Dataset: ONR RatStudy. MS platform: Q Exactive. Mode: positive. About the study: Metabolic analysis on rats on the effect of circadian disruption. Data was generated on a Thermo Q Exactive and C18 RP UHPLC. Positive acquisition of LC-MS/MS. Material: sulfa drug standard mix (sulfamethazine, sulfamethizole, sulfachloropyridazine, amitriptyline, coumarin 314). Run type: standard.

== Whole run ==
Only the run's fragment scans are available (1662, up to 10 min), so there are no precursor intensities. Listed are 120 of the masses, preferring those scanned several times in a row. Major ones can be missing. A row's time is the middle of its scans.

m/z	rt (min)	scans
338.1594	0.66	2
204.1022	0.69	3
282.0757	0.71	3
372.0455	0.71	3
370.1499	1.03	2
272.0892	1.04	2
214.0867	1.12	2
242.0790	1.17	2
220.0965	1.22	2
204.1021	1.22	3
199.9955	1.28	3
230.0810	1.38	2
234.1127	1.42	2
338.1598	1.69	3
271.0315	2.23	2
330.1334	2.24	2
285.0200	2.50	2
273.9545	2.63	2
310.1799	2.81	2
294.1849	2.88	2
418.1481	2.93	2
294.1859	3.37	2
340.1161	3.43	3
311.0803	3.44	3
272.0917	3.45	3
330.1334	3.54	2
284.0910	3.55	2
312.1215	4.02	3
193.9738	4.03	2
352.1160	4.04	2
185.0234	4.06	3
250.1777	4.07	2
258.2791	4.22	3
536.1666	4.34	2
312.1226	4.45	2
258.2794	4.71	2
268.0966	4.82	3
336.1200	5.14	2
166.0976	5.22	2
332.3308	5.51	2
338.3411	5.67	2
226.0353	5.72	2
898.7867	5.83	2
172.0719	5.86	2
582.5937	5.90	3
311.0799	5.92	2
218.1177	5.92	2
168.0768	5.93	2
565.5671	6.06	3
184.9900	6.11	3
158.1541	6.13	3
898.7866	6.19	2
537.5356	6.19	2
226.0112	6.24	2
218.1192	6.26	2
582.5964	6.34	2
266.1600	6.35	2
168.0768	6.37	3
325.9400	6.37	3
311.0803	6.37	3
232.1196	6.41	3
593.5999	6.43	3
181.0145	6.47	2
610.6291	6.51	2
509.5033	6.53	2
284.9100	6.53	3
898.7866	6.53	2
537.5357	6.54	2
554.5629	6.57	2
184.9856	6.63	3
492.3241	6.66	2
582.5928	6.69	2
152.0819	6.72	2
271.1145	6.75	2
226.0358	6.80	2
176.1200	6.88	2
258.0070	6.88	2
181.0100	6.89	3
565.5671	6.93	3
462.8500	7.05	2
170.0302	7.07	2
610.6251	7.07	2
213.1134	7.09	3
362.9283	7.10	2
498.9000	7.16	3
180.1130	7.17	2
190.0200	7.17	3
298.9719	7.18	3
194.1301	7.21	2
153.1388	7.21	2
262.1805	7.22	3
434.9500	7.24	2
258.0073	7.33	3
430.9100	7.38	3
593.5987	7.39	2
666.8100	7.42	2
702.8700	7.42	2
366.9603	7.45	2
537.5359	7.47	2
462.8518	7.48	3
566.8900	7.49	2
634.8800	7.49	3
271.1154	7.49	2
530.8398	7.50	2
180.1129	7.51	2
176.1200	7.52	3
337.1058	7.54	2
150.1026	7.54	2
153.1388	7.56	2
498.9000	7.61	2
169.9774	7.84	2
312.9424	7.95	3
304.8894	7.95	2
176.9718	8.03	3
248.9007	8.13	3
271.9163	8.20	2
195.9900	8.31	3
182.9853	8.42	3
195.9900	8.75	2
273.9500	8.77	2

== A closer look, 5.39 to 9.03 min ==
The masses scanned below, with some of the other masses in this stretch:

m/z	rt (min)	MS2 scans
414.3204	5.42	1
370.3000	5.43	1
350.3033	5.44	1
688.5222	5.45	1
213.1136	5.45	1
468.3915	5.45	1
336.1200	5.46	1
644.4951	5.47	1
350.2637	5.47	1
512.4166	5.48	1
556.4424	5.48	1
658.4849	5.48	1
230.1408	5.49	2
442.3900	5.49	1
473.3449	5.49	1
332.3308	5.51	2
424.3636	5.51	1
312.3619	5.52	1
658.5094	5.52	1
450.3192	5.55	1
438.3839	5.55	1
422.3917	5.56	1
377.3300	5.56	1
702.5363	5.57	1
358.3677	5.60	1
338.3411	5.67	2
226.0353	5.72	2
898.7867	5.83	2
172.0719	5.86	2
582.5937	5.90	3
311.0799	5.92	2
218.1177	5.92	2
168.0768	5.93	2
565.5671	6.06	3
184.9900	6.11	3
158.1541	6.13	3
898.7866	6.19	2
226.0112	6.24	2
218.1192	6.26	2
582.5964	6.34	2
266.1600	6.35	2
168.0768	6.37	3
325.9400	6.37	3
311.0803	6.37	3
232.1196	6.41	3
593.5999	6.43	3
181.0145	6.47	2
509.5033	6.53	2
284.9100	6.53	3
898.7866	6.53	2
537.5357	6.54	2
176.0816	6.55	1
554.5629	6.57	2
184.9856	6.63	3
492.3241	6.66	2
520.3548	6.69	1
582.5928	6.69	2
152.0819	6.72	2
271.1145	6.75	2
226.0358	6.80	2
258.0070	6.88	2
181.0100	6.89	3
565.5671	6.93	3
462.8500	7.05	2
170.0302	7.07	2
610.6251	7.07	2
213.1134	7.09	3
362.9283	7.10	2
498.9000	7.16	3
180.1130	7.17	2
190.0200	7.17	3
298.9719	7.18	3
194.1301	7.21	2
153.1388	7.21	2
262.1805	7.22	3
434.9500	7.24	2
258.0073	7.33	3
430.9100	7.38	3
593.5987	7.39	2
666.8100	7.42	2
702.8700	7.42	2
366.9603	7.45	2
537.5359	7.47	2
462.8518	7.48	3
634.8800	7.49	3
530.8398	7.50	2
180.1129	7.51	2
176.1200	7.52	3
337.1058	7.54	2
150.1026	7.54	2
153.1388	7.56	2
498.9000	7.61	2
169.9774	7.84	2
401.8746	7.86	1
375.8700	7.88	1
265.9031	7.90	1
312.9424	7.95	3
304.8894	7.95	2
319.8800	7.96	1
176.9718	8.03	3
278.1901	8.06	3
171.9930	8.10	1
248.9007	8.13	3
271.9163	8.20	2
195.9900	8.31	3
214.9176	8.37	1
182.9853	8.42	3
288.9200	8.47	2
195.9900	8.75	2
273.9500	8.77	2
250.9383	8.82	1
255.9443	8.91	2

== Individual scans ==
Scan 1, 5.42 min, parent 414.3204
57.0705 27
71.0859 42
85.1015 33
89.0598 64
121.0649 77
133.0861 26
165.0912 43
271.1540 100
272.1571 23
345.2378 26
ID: [M+NH4]+ of C23H40O5; a weak lead is nonoxynol 4, CCCCCCCCCc1ccc(OCCOCCOCCOCCO)cc1 or something close to it. Estimated probability 0.51.
Annotated peaks:
57.0705 C4H9+
71.0859 C5H11+
85.1015 C6H13+
121.0649 C8H9O+
165.0912 C10H13O2+
271.1540 C14H23O5+

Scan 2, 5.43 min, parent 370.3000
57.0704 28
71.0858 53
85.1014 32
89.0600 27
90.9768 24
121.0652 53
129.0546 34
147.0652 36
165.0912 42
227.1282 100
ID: Low-mass fragments fit 89.0600 C4H9O2+, 85.1014 C6H13+, 71.0858 C5H11+, 57.0704 C4H9+. Commonly read as 89.0600 (polyethylene glycol unit), though other structures fit. Formula: undetermined. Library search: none.

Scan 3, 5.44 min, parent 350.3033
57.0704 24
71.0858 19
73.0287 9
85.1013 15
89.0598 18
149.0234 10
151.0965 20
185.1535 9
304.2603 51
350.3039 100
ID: Ion C20H41NNaO2+, likely [M+Na]+ of C20H41NO2; structure open. Another ion of the same compound would help confirm this. Estimated probability 0.76.
Annotated peaks:
57.0704 C4H9+
71.0858 C5H11+
73.0287 C3H5O2+
85.1013 C6H13+
185.1535 C11H21O2+
304.2603 C18H35NNaO+ (loss of C2H6O)
350.3039 C20H41NNaO2+ precursor

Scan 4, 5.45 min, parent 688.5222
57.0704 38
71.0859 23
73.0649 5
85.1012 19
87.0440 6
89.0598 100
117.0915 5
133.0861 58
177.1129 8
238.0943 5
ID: [M+NH4]+ of C34H70O12; a weak lead is CCCCCCCCCCCCOCCOCCOCCOCCOCCOCCOCCOCCOCCOCCOCCO or something close to it. Estimated probability 0.57.
Annotated peaks:
57.0704 C4H9+
71.0859 C5H11+
73.0649 C4H9O+
85.1012 C6H13+
87.0440 C4H7O2+
89.0598 C4H9O2+
117.0915 C6H13O2+
133.0861 C6H13O3+
177.1129 C8H17O4+
238.0943 C8H16NO7+

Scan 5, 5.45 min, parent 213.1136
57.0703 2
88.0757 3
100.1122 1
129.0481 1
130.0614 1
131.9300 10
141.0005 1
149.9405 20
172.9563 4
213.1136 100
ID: Reads as inorganic or metal-containing ion. This scan alone may not settle the call. Estimated probability 0.77.

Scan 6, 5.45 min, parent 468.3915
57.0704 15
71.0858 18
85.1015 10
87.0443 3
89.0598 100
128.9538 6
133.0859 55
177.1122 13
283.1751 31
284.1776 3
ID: [M+NH4]+ of C24H50O7; a weak lead is Hexaethylene glycol monododecyl ether, CCCCCCCCCCCCOCCOCCOCCOCCOCCOCCO or something close to it. Estimated probability 0.62.
Annotated peaks:
57.0704 C4H9+
71.0858 C5H11+
85.1015 C6H13+
283.1751 C12H27O7+

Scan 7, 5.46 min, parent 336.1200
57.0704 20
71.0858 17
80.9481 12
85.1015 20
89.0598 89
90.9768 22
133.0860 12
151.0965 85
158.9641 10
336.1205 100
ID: [M+Na]+ of C18H19NO4, probably Coumarin 314, CCOC(=O)c1cc2cc3c4c(c2oc1=O)CCCN4CCC3. Estimated probability 0.72.
Annotated peaks:
57.0704 C4H9+
71.0858 C5H11+
85.1015 C6H13+
336.1205 C18H19NNaO4+ precursor
Structure candidates for C18H19NO4 [M+Na]+, most likely first:
Coumarin 314, CCOC(=O)c1cc2cc3c4c(c2oc1=O)CCCN4CCC3 0.72
other 0.28

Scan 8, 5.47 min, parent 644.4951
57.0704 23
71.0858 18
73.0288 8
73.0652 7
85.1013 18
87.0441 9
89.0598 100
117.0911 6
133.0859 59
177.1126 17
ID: [M+NH4]+ of C32H66O11; a weak lead is CCCCCCCCCCCCOCCOCCOCCOCCOCCOCCOCCOCCOCCOCCO or something close to it. Estimated probability 0.52.
Annotated peaks:
57.0704 C4H9+
71.0858 C5H11+
73.0288 C3H5O2+
73.0652 C4H9O+
85.1013 C6H13+
87.0441 C4H7O2+
89.0598 C4H9O2+
117.0911 C6H13O2+
133.0859 C6H13O3+
177.1126 C8H17O4+

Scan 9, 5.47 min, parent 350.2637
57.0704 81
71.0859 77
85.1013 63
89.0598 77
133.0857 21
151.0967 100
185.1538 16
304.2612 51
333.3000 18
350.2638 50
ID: Low-mass fragments fit 89.0598 C4H9O2+, 85.1013 C6H13+, 71.0859 C5H11+, 57.0704 C4H9+. Commonly read as 89.0598 (polyethylene glycol unit), though other structures fit. Formula: undetermined. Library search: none.

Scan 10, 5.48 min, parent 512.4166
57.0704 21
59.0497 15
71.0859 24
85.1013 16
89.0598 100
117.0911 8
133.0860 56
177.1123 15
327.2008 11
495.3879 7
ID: [M+NH4]+ of C26H54O8; a weak lead is Dodecylheptaglycol, CCCCCCCCCCCCOCCOCCOCCOCCOCCOCCOCCO or something close to it. Estimated probability 0.53.
Annotated peaks:
57.0704 C4H9+
59.0497 C3H7O+
71.0859 C5H11+
85.1013 C6H13+
89.0598 C4H9O2+
117.0911 C6H13O2+
133.0860 C6H13O3+
177.1123 C8H17O4+
327.2008 C14H31O8+
495.3879 C26H55O8+ (loss of NH3)

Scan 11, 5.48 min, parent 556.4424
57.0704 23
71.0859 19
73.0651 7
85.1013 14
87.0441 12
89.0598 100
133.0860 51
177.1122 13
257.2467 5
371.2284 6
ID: Likely Octaethylene glycol monododecyl ether, CCCCCCCCCCCCOCCOCCOCCOCCOCCOCCOCCOCCO or a close isomer (C28H58O9, [M+NH4]+). Estimated probability 0.74.
Annotated peaks:
57.0704 C4H9+
71.0859 C5H11+
73.0651 C4H9O+
85.1013 C6H13+
87.0441 C4H7O2+
89.0598 C4H9O2+
133.0860 C6H13O3+
177.1122 C8H17O4+
257.2467 C16H33O2+
371.2284 C16H35O9+

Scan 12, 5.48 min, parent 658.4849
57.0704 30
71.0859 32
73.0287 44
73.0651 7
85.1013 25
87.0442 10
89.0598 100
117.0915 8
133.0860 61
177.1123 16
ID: Low-mass fragments fit 89.0598 C4H9O2+, 87.0442 C4H7O2+, 85.1013 C6H13+, 73.0287 C3H5O2+, 71.0859 C5H11+, 57.0704 C4H9+. Commonly read as 89.0598 (polyethylene glycol unit), though other structures fit. Formula: undetermined. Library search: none.

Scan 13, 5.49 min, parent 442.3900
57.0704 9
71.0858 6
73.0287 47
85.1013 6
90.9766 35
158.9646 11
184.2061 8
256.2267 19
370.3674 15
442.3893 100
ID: Low-mass fragments fit 85.1013 C6H13+, 73.0287 C3H5O2+, 71.0858 C5H11+, 57.0704 C4H9+. Formula: undetermined. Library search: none.

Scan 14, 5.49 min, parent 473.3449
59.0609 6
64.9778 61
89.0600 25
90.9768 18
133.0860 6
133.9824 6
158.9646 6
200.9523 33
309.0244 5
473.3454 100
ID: Appears at about the same time as scan 6, and the two masses fit one molecule, C24H50O7, as [M+NH4]+ there and [M+Na]+ here. That would make the ion C24H50NaO7+.

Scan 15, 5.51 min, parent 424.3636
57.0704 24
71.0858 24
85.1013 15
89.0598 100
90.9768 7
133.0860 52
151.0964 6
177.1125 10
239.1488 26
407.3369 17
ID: [M+NH4]+ of C22H46O6; a weak lead is Laureth-5, CCCCCCCCCCCCOCCOCCOCCOCCOCCO or something close to it. Estimated probability 0.68.
Annotated peaks:
57.0704 C4H9+
71.0858 C5H11+
85.1013 C6H13+
151.0964 C6H15O4+
239.1488 C10H23O6+
407.3369 C22H47O6+ (loss of NH3)

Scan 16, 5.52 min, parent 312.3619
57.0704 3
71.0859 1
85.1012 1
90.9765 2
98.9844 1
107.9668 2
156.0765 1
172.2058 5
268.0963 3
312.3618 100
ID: Best ion formula, uncertain: C21H46N+. This scan alone may not settle the call.

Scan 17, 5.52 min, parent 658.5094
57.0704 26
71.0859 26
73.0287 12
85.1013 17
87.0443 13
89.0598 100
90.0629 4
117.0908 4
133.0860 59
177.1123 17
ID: [M+NH4]+ of C33H68O11; a weak lead is C13-Alcohol-10-ethoxylate, CCCCCCCCCCCCCOCCOCCOCCOCCOCCOCCOCCOCCOCCOCCO or something close to it. Estimated probability 0.52.
Annotated peaks:
57.0704 C4H9+
71.0859 C5H11+
73.0287 C3H5O2+
85.1013 C6H13+
87.0443 C4H7O2+
89.0598 C4H9O2+
133.0860 C6H13O3+
177.1123 C8H17O4+
Structure candidates for C33H68O11 [M+NH4]+, most likely first:
C13-Alcohol-10-ethoxylate, CCCCCCCCCCCCCOCCOCCOCCOCCOCCOCCOCCOCCOCCOCCO 0.38
CC(C)CCCCCCCCCCOCCOCCOCCOCCOCCOCCOCCOCCOCCOCCO 0.04
other 0.58

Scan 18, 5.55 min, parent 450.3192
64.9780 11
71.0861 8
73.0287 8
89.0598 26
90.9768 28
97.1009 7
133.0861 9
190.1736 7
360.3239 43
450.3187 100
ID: Ion C24H45NNaO5+, likely [M+Na]+ of C24H45NO5; structure open. Estimated probability 0.73.
Annotated peaks:
71.0861 C5H11+
73.0287 C3H5O2+
97.1009 C7H13+
450.3187 C24H45NNaO5+ precursor
Structure candidates for C24H45NO5 [M+Na]+, most likely first:
2-(icosanoylamino)butanedioic acid, CCCCCCCCCCCCCCCCCCCC(=O)NC(CC(=O)O)C(=O)O (in silico) 0.13
other 0.87

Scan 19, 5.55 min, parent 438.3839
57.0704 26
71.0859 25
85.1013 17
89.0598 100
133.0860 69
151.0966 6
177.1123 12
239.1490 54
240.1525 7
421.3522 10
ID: Ion C23H52NO6+, likely [M+NH4]+ of C23H48O6; structure open. This scan alone may not settle the call. Estimated probability 0.81.
Annotated peaks:
57.0704 C4H9+
71.0859 C5H11+
85.1013 C6H13+
151.0966 C6H15O4+
239.1490 C10H23O6+
421.3522 C23H49O6+ (loss of NH3)
Structure candidates for C23H48O6 [M+NH4]+, most likely first:
2-[2-[2-[2-(2-tridecoxyethoxy)ethoxy]ethoxy]ethoxy]ethanol, CCCCCCCCCCCCCOCCOCCOCCOCCOCCO 0.29
other 0.71

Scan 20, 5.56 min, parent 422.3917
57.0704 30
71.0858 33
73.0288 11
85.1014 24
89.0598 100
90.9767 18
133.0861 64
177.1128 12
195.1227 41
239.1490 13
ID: Low-mass fragments fit 89.0598 C4H9O2+, 85.1014 C6H13+, 73.0288 C3H5O2+, 71.0858 C5H11+, 57.0704 C4H9+. Commonly read as 89.0598 (polyethylene glycol unit), though other structures fit. Formula: undetermined. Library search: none.

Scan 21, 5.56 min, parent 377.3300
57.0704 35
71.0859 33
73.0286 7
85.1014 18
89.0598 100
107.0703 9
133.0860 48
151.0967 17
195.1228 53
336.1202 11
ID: Ion C21H45O5+, likely [M+H]+ of C21H44O5; structure open. Estimated probability 0.74.
Annotated peaks:
57.0704 C4H9+
71.0859 C5H11+
73.0286 C3H5O2+
85.1014 C6H13+
107.0703 C4H11O3+
151.0967 C6H15O4+
195.1228 C8H19O5+
Structure candidates for C21H44O5 [M+H]+, most likely first:
2-[2-[2-(2-tridecoxyethoxy)ethoxy]ethoxy]ethanol, CCCCCCCCCCCCCOCCOCCOCCOCCO 0.44
other 0.56

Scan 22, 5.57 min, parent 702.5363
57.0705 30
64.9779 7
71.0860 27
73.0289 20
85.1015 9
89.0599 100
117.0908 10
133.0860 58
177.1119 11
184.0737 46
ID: Low-mass fragments fit 89.0599 C4H9O2+, 85.1015 C6H13+, 73.0289 C3H5O2+, 71.0860 C5H11+, 57.0705 C4H9+. Commonly read as 89.0599 (polyethylene glycol unit), though other structures fit. Formula: undetermined. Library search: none.

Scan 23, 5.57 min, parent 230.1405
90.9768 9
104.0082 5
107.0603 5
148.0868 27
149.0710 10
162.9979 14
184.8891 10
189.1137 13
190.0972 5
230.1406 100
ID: Best ion formula, uncertain: C12H16N5+. Estimated probability 0.81.
Annotated peaks:
107.0603 C6H7N2+
148.0868 C8H10N3+ (loss of C4H6N2)
189.1137 C10H13N4+ (loss of C2H3N)
230.1406 C12H16N5+ precursor

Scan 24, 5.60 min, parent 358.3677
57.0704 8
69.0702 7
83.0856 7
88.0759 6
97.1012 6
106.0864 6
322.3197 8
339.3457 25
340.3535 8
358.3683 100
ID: Low-mass fragments fit 106.0864 C4H12NO2+, 97.1012 C7H13+, 88.0759 C4H10NO+, 83.0856 C6H11+, 69.0702 C5H9+, 57.0704 C4H9+. Formula: undetermined. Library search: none.

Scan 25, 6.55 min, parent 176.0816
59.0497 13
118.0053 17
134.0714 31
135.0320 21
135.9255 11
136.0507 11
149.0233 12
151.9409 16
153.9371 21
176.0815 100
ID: The ion is C9H10N3O+.

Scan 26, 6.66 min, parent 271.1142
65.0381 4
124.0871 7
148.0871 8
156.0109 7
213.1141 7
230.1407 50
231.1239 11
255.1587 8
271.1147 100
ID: Best ion formula, uncertain: C11H20NaO6+. Another ion of the same compound would help confirm this.

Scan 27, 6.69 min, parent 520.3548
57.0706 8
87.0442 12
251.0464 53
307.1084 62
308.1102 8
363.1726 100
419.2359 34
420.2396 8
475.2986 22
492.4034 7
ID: Tentatively bis(2,4-ditert-butylphenyl) ethyl phosphate, CCOP(=O)(Oc1ccc(C(C)(C)C)cc1C(C)(C)C)Oc1ccc(C(C)(C)C)cc1C(C)(C)C (C30H47O4P, [M+NH4]+). Estimated probability 0.64.
Annotated peaks:
57.0706 C4H9+
251.0464 C12H12O4P+
307.1084 C16H20O4P+
363.1726 C20H28O4P+
419.2359 C24H36O4P+
475.2986 C28H44O4P+ (loss of C2H7N)
Structure candidates for C30H47O4P [M+NH4]+, most likely first:
bis(2,4-ditert-butylphenyl) ethyl phosphate, CCOP(=O)(Oc1ccc(C(C)(C)C)cc1C(C)(C)C)Oc1ccc(C(C)(C)C)cc1C(C)(C)C 0.64
other 0.36

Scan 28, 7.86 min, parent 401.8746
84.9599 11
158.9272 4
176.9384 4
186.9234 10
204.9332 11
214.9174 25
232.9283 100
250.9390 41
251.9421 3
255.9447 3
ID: Reads as inorganic or metal-containing ion. Estimated probability 0.80.

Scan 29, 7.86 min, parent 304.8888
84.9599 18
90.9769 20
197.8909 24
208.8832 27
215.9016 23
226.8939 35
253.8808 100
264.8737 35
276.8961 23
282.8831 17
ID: Reads as inorganic or metal-containing ion. Estimated probability 0.80.

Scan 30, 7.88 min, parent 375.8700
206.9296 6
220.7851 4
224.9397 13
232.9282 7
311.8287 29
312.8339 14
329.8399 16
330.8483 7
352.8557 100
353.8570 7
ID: Reads as inorganic or metal-containing ion. Estimated probability 0.80.

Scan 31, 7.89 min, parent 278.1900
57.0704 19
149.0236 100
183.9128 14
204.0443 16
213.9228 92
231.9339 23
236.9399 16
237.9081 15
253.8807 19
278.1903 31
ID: The ion is C20H24N+. Much of the strong signal is not assigned to this ion.

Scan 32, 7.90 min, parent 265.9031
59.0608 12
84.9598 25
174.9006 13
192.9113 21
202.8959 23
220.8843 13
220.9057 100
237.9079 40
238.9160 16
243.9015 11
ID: Reads as inorganic or metal-containing ion. Estimated probability 0.80.

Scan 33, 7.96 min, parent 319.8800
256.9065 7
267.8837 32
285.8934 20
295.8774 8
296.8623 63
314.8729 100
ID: Reads as inorganic or metal-containing ion. Estimated probability 0.80.

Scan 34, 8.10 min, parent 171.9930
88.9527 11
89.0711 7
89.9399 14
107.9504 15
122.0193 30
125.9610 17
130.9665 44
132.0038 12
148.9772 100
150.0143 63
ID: Reads as inorganic or metal-containing ion. This scan alone may not settle the call. Estimated probability 0.78.

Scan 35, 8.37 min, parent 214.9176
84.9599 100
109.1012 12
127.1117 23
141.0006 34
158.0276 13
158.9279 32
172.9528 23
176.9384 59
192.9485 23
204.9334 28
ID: Reads as inorganic or metal-containing ion. This scan alone may not settle the call. Estimated probability 0.77.

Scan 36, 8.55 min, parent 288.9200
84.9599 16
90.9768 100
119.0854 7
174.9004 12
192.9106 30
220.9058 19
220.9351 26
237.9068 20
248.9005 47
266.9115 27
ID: Reads as inorganic or metal-containing ion. Estimated probability 0.80.

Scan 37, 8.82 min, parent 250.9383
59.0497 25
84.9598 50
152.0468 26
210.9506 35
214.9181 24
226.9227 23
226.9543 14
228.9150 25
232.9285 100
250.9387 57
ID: Reads as inorganic or metal-containing ion. Estimated probability 0.80.

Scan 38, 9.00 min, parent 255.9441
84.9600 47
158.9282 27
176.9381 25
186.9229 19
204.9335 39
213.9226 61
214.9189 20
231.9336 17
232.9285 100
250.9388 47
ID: Reads as inorganic or metal-containing ion. Estimated probability 0.80.

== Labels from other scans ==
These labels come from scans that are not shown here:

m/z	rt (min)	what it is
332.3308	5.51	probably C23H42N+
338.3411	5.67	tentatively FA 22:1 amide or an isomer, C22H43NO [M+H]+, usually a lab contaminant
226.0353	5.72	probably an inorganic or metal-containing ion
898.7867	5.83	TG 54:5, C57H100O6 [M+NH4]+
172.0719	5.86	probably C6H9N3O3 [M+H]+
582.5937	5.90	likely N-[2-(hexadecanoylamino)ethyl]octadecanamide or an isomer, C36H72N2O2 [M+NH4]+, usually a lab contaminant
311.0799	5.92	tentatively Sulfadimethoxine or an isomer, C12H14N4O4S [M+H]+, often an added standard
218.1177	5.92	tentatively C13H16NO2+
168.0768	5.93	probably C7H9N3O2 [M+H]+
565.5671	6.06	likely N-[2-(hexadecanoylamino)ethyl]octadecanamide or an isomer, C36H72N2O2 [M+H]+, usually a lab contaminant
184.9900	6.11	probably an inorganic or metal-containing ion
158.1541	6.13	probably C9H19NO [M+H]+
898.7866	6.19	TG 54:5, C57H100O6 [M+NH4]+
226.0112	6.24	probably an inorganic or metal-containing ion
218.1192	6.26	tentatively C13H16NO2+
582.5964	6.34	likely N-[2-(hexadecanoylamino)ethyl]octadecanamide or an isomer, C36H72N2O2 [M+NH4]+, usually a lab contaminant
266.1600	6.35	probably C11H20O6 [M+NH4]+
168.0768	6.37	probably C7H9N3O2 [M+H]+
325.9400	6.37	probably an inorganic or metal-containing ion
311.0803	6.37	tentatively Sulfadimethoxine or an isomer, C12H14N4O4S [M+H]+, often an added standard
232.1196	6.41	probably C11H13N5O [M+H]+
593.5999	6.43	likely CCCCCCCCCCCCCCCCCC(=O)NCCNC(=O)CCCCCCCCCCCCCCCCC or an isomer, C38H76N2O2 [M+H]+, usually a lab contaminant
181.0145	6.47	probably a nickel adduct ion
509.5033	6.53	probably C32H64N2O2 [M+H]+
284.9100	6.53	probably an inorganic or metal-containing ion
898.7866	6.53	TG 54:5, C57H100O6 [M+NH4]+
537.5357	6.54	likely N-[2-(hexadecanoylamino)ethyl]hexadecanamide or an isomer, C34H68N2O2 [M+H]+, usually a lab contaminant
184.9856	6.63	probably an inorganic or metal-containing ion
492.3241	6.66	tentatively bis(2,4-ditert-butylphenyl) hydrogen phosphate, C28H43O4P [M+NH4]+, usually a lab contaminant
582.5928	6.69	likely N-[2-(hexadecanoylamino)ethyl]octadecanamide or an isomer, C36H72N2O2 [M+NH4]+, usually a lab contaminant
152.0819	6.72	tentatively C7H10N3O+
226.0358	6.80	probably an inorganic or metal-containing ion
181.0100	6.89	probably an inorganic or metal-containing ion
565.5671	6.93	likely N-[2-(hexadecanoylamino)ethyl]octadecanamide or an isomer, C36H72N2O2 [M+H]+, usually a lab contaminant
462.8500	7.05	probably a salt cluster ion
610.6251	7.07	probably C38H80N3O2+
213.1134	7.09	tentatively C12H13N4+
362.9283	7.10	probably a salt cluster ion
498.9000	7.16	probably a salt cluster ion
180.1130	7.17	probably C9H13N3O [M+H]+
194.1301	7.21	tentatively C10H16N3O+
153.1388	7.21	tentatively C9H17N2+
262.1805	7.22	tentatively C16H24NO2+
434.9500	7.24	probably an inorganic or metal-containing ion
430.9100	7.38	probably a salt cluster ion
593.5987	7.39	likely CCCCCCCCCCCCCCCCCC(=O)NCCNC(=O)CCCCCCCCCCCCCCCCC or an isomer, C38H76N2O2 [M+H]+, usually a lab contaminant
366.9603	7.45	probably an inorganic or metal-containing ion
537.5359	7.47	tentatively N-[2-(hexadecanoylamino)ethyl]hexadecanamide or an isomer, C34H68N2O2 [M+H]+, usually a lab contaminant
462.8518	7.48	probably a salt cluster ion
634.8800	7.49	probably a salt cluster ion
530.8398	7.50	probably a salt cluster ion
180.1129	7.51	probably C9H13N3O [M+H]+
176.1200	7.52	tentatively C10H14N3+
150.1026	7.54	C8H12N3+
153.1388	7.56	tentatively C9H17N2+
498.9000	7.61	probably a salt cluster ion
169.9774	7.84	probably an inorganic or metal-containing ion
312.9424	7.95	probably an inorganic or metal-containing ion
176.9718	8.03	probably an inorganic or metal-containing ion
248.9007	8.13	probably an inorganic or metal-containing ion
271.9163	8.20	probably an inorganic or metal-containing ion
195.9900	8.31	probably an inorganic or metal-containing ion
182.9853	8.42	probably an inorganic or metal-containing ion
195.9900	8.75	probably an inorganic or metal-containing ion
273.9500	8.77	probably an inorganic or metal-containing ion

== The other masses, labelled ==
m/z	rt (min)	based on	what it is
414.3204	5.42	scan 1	tentatively nonoxynol 4 or an isomer, C23H40O5 [M+NH4]+, usually a lab contaminant
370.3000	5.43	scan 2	no label
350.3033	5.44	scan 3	probably C20H41NO2 [M+Na]+
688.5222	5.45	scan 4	tentatively CCCCCCCCCCCCOCCOCCOCCOCCOCCOCCOCCOCCOCCOCCOCCO or an isomer, C34H70O12 [M+NH4]+, usually a lab contaminant
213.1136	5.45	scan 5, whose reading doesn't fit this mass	no label
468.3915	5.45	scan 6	tentatively Hexaethylene glycol monododecyl ether or an isomer, C24H50O7 [M+NH4]+, usually a lab contaminant
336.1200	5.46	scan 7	likely Coumarin 314, C18H19NO4 [M+Na]+, usually a lab contaminant
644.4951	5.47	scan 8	tentatively CCCCCCCCCCCCOCCOCCOCCOCCOCCOCCOCCOCCOCCOCCO or an isomer, C32H66O11 [M+NH4]+, usually a lab contaminant
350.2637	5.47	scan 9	no label
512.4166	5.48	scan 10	tentatively Dodecylheptaglycol or an isomer, C26H54O8 [M+NH4]+, usually a lab contaminant
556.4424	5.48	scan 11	likely Octaethylene glycol monododecyl ether or an isomer, C28H58O9 [M+NH4]+, usually a lab contaminant
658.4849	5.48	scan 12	no label
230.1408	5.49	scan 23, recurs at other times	tentatively C12H16N5+ (perhaps background, or a peak's tail)
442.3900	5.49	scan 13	no label
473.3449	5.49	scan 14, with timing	probably [M+Na]+ of the molecule that gives 468.3915 (tentatively Hexaethylene glycol monododecyl ether or an isomer), usually a lab contaminant
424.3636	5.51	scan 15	tentatively Laureth-5 or an isomer, C22H46O6 [M+NH4]+, usually a lab contaminant
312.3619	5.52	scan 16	tentatively C21H46N+
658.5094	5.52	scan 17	tentatively C13-Alcohol-10-ethoxylate or an isomer, C33H68O11 [M+NH4]+, usually a lab contaminant
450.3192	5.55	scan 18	probably C24H45NO5 [M+Na]+
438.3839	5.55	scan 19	probably C23H48O6 [M+NH4]+
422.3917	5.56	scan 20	no label
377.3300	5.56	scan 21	probably C21H44O5 [M+H]+
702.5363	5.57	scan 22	no label
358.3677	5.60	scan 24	no label
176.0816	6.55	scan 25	probably C9H10N3O+
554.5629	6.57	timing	probably [M+NH4]+ of the molecule that gives 537.5357 (likely N-[2-(hexadecanoylamino)ethyl]hexadecanamide or an isomer), usually a lab contaminant
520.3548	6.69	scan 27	tentatively bis(2,4-ditert-butylphenyl) ethyl phosphate, C30H47O4P [M+NH4]+, usually a lab contaminant
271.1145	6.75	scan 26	tentatively C11H20NaO6+
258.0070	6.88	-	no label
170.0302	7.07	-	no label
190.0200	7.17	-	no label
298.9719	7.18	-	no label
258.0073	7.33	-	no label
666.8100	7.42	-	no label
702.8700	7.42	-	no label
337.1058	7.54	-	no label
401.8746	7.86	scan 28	probably an inorganic or metal-containing ion
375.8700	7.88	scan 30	probably an inorganic or metal-containing ion
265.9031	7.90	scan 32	probably an inorganic or metal-containing ion
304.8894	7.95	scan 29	probably an inorganic or metal-containing ion
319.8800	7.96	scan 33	probably an inorganic or metal-containing ion
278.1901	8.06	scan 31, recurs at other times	probably C20H24N+ (the spectrum may be mixed) (perhaps background, or a peak's tail)
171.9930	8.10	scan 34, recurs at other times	probably an inorganic or metal-containing ion (perhaps background, or a peak's tail)
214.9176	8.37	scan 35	probably an inorganic or metal-containing ion
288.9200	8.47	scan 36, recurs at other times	probably an inorganic or metal-containing ion (perhaps background, or a peak's tail)
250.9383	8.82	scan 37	probably an inorganic or metal-containing ion
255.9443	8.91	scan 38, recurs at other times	probably an inorganic or metal-containing ion (perhaps background, or a peak's tail)

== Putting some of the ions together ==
- At 5.45 min, 2 masses probably come from one molecule, tentatively Hexaethylene glycol monododecyl ether or an isomer (C24H50O7), usually a lab contaminant: 468.3915 [M+NH4]+ and 473.3449 [M+Na]+.
- At 6.54 min, 2 masses probably come from one molecule, likely N-[2-(hexadecanoylamino)ethyl]hexadecanamide or an isomer (C34H68N2O2), usually a lab contaminant: 537.5357 [M+H]+ and 554.5629 [M+NH4]+.